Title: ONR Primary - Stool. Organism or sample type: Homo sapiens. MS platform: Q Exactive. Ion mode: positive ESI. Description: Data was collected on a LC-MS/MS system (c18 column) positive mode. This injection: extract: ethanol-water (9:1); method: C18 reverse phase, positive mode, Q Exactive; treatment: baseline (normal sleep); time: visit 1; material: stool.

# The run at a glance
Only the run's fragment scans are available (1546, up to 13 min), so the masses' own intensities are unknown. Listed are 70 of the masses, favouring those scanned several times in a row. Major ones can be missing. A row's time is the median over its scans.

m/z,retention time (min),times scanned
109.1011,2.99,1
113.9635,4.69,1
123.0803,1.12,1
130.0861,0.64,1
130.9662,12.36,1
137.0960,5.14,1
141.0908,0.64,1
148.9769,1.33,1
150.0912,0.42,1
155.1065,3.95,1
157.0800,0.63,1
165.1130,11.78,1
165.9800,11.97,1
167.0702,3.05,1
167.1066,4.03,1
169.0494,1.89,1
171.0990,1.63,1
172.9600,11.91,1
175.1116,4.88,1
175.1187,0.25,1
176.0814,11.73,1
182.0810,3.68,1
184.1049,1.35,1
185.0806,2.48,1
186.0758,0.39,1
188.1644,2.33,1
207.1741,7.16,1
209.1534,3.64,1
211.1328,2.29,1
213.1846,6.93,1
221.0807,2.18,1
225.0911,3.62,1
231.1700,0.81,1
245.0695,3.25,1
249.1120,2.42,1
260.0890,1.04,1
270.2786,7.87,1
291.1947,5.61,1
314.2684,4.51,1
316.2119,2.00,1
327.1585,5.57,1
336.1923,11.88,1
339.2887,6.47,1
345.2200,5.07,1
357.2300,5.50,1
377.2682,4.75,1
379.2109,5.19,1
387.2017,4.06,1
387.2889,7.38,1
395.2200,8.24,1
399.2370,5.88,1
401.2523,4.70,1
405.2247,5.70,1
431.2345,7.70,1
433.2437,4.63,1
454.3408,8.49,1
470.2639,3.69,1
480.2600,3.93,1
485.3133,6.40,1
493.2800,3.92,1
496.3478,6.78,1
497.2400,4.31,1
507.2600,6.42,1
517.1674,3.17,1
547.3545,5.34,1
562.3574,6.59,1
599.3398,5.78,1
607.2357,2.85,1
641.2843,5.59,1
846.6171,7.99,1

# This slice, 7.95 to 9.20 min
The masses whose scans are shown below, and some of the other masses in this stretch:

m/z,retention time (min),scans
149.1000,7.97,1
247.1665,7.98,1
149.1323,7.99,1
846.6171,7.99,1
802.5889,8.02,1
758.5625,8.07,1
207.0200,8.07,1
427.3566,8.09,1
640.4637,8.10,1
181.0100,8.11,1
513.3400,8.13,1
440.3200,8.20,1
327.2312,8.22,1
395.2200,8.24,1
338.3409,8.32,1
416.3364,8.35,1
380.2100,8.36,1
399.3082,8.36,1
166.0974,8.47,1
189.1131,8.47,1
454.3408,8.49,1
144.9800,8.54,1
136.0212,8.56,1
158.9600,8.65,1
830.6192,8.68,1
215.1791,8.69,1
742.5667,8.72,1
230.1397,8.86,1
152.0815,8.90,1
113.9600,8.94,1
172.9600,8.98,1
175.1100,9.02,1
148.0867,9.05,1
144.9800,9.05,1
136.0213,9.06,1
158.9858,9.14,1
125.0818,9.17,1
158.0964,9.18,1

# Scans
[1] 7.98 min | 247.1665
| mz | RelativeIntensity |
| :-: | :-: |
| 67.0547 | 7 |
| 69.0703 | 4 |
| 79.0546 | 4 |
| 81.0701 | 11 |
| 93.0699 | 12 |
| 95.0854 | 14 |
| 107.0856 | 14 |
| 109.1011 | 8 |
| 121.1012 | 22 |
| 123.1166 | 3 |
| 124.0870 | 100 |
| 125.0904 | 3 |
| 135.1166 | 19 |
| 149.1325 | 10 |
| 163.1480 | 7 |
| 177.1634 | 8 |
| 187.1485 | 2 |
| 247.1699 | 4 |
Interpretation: Composition C12H19N6+; not identified further. Estimated probability 0.98.
Peak assignments: 124.0870 = C6H10N3+ | 109.1011 = C8H13+ | 107.0856 = C8H11+ | 95.0854 = C7H11+ | 93.0699 = C7H9+ | 81.0701 = C6H9+ | 67.0547 = C5H7+

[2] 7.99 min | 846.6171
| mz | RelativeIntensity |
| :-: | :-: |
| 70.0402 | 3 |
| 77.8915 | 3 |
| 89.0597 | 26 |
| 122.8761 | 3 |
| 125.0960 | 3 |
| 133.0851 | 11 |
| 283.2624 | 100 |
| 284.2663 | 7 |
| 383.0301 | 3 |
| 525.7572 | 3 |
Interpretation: Likely CCCCCCCCCCCCCCCC(=O)OCCOCCOCCOCCOCCOCCOCCOCCOCCOCCOCCOCCOCCO or a close isomer (C42H84O15, [M+NH4]+). Estimated probability 0.73. Class: Fatty Acyls.
Peak assignments: 283.2624 = C18H35O2+ | 133.0851 = C6H13O3+ | 89.0597 = C4H9O2+

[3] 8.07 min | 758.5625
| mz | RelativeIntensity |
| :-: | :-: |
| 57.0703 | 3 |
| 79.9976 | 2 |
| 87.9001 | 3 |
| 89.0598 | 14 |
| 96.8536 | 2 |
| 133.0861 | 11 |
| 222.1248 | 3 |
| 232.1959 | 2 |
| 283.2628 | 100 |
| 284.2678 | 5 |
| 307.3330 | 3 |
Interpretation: Likely CCCCCCCCCCCCCCCC(=O)OCCOCCOCCOCCOCCOCCOCCOCCOCCOCCOCCO or a close isomer (C38H76O13, [M+NH4]+). Estimated probability 0.71. Class: Fatty Acyls.
Peak assignments: 283.2628 = C18H35O2+ | 133.0861 = C6H13O3+ | 89.0598 = C4H9O2+

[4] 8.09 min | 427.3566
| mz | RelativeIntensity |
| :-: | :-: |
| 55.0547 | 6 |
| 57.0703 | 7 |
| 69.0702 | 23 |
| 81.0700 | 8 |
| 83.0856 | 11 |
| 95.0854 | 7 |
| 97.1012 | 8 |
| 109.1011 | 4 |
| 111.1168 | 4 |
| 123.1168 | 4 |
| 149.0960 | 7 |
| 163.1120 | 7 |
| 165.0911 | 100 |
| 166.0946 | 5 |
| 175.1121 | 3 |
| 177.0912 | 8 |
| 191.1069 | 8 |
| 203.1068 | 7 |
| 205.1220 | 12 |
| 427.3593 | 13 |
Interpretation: Composition C29H47O2+; not identified further. Estimated probability 0.99. Class: Prenol lipids.
Peak assignments: 427.3593 = C29H47O2+ precursor | 205.1220 = C13H17O2+ | 203.1068 = C13H15O2+ | 191.1069 = C12H15O2+ | 177.0912 = C11H13O2+ | 165.0911 = C10H13O2+ | 163.1120 = C11H15O+ | 149.0960 = C10H13O+ | 123.1168 = C9H15+ | 111.1168 = C8H15+ | 109.1011 = C8H13+ | 97.1012 = C7H13+ | 95.0854 = C7H11+ | 83.0856 = C6H11+ | 81.0700 = C6H9+ | 69.0702 = C5H9+ | 57.0703 = C4H9+ | 55.0547 = C4H7+

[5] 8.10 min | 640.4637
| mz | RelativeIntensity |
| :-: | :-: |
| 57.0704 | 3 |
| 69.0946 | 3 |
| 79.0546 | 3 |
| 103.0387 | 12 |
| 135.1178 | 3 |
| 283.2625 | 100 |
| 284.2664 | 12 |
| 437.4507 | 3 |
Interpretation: [M+NH4]+ of C32H62O11; a weak lead is CCCCCCCCCCCCCCCC(=O)OCCOCCOCCOCCOCCOCCOCCOCC(=O)O or something close to it. Estimated probability 0.67. Class: Carboxylic acids and derivatives.
Peak assignments: 283.2625 = C18H35O2+ | 103.0387 = C4H7O3+

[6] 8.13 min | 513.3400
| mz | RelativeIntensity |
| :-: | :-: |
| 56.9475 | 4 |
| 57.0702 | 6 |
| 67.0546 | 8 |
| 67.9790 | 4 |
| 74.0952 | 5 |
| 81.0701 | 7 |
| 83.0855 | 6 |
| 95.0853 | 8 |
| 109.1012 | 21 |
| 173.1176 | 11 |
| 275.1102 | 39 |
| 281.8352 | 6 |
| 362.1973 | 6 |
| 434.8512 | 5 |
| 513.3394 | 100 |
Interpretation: [M+Na]+ of C26H50O8; a weak lead is CCCCCCCCCCCCCCCC(=O)OCCOCCOCCOCCOCC(=O)O or something close to it. A better scan would help confirm this. Estimated probability 0.64.
Peak assignments: 513.3394 = C26H50NaO8+ precursor | 275.1102 = C10H20NaO7+ | 173.1176 = C9H17O3+ | 109.1012 = C8H13+ | 95.0853 = C7H11+ | 83.0855 = C6H11+ | 81.0701 = C6H9+ | 67.0546 = C5H7+ | 57.0702 = C4H9+

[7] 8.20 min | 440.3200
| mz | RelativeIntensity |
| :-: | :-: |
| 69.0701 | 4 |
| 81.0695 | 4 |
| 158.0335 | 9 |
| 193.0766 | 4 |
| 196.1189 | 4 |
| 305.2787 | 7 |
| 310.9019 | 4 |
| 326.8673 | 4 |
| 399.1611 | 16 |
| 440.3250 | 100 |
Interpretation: By mass alone: 81.0695 C6H9+, 69.0701 C5H9+.

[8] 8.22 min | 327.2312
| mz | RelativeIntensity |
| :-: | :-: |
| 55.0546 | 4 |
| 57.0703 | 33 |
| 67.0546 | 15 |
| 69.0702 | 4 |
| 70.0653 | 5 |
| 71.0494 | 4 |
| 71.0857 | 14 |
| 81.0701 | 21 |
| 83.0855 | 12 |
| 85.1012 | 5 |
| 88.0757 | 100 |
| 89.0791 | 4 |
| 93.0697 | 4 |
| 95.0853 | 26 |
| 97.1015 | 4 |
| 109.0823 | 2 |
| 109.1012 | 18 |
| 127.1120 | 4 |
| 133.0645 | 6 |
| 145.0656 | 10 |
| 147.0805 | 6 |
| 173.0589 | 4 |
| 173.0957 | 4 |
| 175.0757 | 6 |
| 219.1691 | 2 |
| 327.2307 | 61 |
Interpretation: Ion formula probably C22H31O2+. A better scan would help confirm this. Estimated probability 0.90.
Peak assignments: 327.2307 = C22H31O2+ precursor | 175.0757 = C11H11O2+ | 173.0957 = C12H13O+ | 173.0589 = C11H9O2+ | 147.0805 = C10H11O+ | 145.0656 = C10H9O+ | 133.0645 = C9H9O+ | 127.1120 = C8H15O+ | 109.1012 = C8H13+ | 95.0853 = C7H11+ | 93.0697 = C7H9+ | 85.1012 = C6H13+ | 83.0855 = C6H11+ | 81.0701 = C6H9+ | 71.0857 = C5H11+ | 71.0494 = C4H7O+ | 69.0702 = C5H9+ | 67.0546 = C5H7+ | 57.0703 = C4H9+ | 55.0546 = C4H7+
Ranked candidates for C22H32O3 [M+H-H2O]+: anacardic acid diene, CCCC=CCC=CCCCCCCCc1cccc(O)c1C(=O)O: 31% | not listed: 69%

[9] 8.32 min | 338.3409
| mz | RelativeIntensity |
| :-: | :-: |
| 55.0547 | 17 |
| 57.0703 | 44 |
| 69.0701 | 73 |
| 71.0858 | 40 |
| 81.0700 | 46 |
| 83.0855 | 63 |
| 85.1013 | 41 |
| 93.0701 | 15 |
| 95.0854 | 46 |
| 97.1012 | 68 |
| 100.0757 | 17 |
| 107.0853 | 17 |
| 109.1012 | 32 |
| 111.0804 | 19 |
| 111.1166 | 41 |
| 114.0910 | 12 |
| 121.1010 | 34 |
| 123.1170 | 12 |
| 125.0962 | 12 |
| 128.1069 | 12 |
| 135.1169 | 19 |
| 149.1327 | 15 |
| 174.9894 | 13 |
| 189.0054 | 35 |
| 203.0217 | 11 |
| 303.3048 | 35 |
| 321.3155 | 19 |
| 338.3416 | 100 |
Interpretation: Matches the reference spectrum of FA 22:1 amide: C22H43NO, ion [M+H]+. Belongs to fatty acid amide.
Peak assignments: 338.3416 = C22H44NO+ precursor | 321.3155 = C22H41O+ | 303.3048 = C22H39+ | 149.1327 = C11H17+ | 135.1169 = C10H15+ | 128.1069 = C7H14NO+ | 125.0962 = C8H13O+ | 123.1170 = C9H15+ | 121.1010 = C9H13+ | 114.0910 = C6H12NO+ | 111.1166 = C8H15+ | 111.0804 = C7H11O+ | 109.1012 = C8H13+ | 107.0853 = C8H11+ | 100.0757 = C5H10NO+ | 97.1012 = C7H13+ | 95.0854 = C7H11+ | 93.0701 = C7H9+ | 85.1013 = C6H13+ | 83.0855 = C6H11+ | 81.0700 = C6H9+ | 71.0858 = C5H11+ | 69.0701 = C5H9+ | 57.0703 = C4H9+ | 55.0547 = C4H7+

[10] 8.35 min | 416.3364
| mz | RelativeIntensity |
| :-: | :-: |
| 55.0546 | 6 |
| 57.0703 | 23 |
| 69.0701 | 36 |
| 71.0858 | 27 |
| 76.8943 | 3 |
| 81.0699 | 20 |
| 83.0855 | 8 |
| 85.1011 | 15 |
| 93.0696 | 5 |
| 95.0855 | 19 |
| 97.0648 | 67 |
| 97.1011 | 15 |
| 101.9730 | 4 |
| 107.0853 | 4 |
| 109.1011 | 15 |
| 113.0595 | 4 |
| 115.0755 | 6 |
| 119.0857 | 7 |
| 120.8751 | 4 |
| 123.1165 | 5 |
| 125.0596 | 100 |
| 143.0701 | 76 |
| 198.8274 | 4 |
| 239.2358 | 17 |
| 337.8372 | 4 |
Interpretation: Ion C23H46NO5+, likely [M+NH4]+ of C23H42O5; structure open. Estimated probability 0.96. Class: Fatty Acyls.
Peak assignments: 143.0701 = C7H11O3+ | 125.0596 = C7H9O2+ | 123.1165 = C9H15+ | 119.0857 = C9H11+ | 115.0755 = C6H11O2+ | 113.0595 = C6H9O2+ | 109.1011 = C8H13+ | 97.1011 = C7H13+ | 97.0648 = C6H9O+ | 95.0855 = C7H11+ | 93.0696 = C7H9+ | 85.1011 = C6H13+ | 83.0855 = C6H11+ | 81.0699 = C6H9+ | 71.0858 = C5H11+ | 69.0701 = C5H9+ | 57.0703 = C4H9+ | 55.0546 = C4H7+

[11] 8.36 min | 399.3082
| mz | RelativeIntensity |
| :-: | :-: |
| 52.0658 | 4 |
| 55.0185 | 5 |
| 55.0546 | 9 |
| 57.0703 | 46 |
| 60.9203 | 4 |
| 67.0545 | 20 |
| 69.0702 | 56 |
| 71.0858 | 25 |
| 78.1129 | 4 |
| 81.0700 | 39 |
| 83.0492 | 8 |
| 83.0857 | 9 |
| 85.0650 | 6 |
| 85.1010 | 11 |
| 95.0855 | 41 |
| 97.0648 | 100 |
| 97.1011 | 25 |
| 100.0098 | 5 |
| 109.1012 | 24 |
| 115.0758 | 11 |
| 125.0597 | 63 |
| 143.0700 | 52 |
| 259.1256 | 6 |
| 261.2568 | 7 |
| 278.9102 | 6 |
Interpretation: Ion formula probably C23H43O5+. Estimated probability 0.74.
Peak assignments: 261.2568 = C19H33+ | 143.0700 = C7H11O3+ | 125.0597 = C7H9O2+ | 115.0758 = C6H11O2+ | 109.1012 = C8H13+ | 97.1011 = C7H13+ | 97.0648 = C6H9O+ | 95.0855 = C7H11+ | 85.1010 = C6H13+ | 85.0650 = C5H9O+ | 83.0857 = C6H11+ | 83.0492 = C5H7O+ | 81.0700 = C6H9+ | 71.0858 = C5H11+ | 69.0702 = C5H9+ | 67.0545 = C5H7+ | 57.0703 = C4H9+ | 55.0546 = C4H7+ | 55.0185 = C3H3O+

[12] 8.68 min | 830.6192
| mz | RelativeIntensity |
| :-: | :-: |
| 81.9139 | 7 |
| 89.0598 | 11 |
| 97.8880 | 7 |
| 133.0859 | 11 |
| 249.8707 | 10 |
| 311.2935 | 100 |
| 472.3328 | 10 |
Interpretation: Likely CCCCCCCCCCCCCCCCCC(=O)OCCOCCOCCOCCOCCOCCOCCOCCOCCOCCOCCOCCO or a close isomer (C42H84O14, [M+NH4]+). Estimated probability 0.70. Class: Fatty Acyls.
Peak assignments: 311.2935 = C20H39O2+ | 133.0859 = C6H13O3+ | 89.0598 = C4H9O2+

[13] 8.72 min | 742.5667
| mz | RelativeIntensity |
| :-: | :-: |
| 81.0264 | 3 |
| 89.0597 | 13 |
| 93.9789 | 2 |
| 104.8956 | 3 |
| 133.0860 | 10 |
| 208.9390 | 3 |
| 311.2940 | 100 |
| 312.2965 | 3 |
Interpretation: [M+NH4]+ of C38H76O12; a weak lead is CCCCCCCCCCCCCCCCCC(=O)OCCOCCOCCOCCOCCOCCOCCOCCOCCOCCO or something close to it. Estimated probability 0.68.
Peak assignments: 311.2940 = C20H39O2+ | 133.0860 = C6H13O3+ | 89.0597 = C4H9O2+

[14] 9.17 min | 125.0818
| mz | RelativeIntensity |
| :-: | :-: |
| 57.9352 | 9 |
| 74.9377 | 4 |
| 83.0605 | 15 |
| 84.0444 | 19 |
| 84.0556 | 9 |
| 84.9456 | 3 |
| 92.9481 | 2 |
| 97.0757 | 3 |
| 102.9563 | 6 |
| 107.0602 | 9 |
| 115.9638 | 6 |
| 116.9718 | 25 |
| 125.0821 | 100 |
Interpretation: Ion formula probably C5H9N4+.

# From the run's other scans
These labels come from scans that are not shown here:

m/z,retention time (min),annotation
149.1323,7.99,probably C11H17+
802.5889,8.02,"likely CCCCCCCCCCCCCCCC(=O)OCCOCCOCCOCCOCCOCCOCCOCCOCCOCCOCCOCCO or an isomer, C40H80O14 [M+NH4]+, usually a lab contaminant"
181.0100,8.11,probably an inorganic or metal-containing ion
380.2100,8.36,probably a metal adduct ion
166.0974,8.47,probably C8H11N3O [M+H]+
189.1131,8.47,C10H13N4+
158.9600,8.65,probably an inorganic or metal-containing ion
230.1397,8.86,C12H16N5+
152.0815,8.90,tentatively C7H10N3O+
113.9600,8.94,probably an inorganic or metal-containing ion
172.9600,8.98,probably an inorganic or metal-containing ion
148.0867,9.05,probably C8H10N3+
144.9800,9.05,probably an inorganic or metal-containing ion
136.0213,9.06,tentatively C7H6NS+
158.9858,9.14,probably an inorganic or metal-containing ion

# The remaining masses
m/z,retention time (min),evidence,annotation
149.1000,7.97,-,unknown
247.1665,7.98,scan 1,C12H19N6+
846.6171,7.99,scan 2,"likely CCCCCCCCCCCCCCCC(=O)OCCOCCOCCOCCOCCOCCOCCOCCOCCOCCOCCOCCOCCO or an isomer, C42H84O15 [M+NH4]+, usually a lab contaminant"
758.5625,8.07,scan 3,"likely CCCCCCCCCCCCCCCC(=O)OCCOCCOCCOCCOCCOCCOCCOCCOCCOCCOCCO or an isomer, C38H76O13 [M+NH4]+, usually a lab contaminant"
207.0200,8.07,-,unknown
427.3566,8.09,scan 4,C29H47O2+
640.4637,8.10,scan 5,"tentatively CCCCCCCCCCCCCCCC(=O)OCCOCCOCCOCCOCCOCCOCCOCC(=O)O or an isomer, C32H62O11 [M+NH4]+, usually a lab contaminant"
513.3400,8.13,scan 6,"tentatively CCCCCCCCCCCCCCCC(=O)OCCOCCOCCOCCOCC(=O)O or an isomer, C26H50O8 [M+Na]+, usually a lab contaminant"
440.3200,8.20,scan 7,unknown
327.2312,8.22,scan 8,tentatively C22H31O2+
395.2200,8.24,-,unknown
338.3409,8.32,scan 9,"putatively FA 22:1 amide, C22H43NO [M+H]+, usually a lab contaminant"
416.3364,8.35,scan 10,probably C23H42O5 [M+NH4]+
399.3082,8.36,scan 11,tentatively C23H43O5+
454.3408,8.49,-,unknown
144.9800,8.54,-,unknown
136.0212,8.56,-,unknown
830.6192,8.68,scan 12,"likely CCCCCCCCCCCCCCCCCC(=O)OCCOCCOCCOCCOCCOCCOCCOCCOCCOCCOCCOCCO or an isomer, C42H84O14 [M+NH4]+, usually a lab contaminant"
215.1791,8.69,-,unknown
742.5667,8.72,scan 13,"tentatively CCCCCCCCCCCCCCCCCC(=O)OCCOCCOCCOCCOCCOCCOCCOCCOCCOCCO or an isomer, C38H76O12 [M+NH4]+, usually a lab contaminant"
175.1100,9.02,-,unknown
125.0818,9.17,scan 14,tentatively C5H9N4+
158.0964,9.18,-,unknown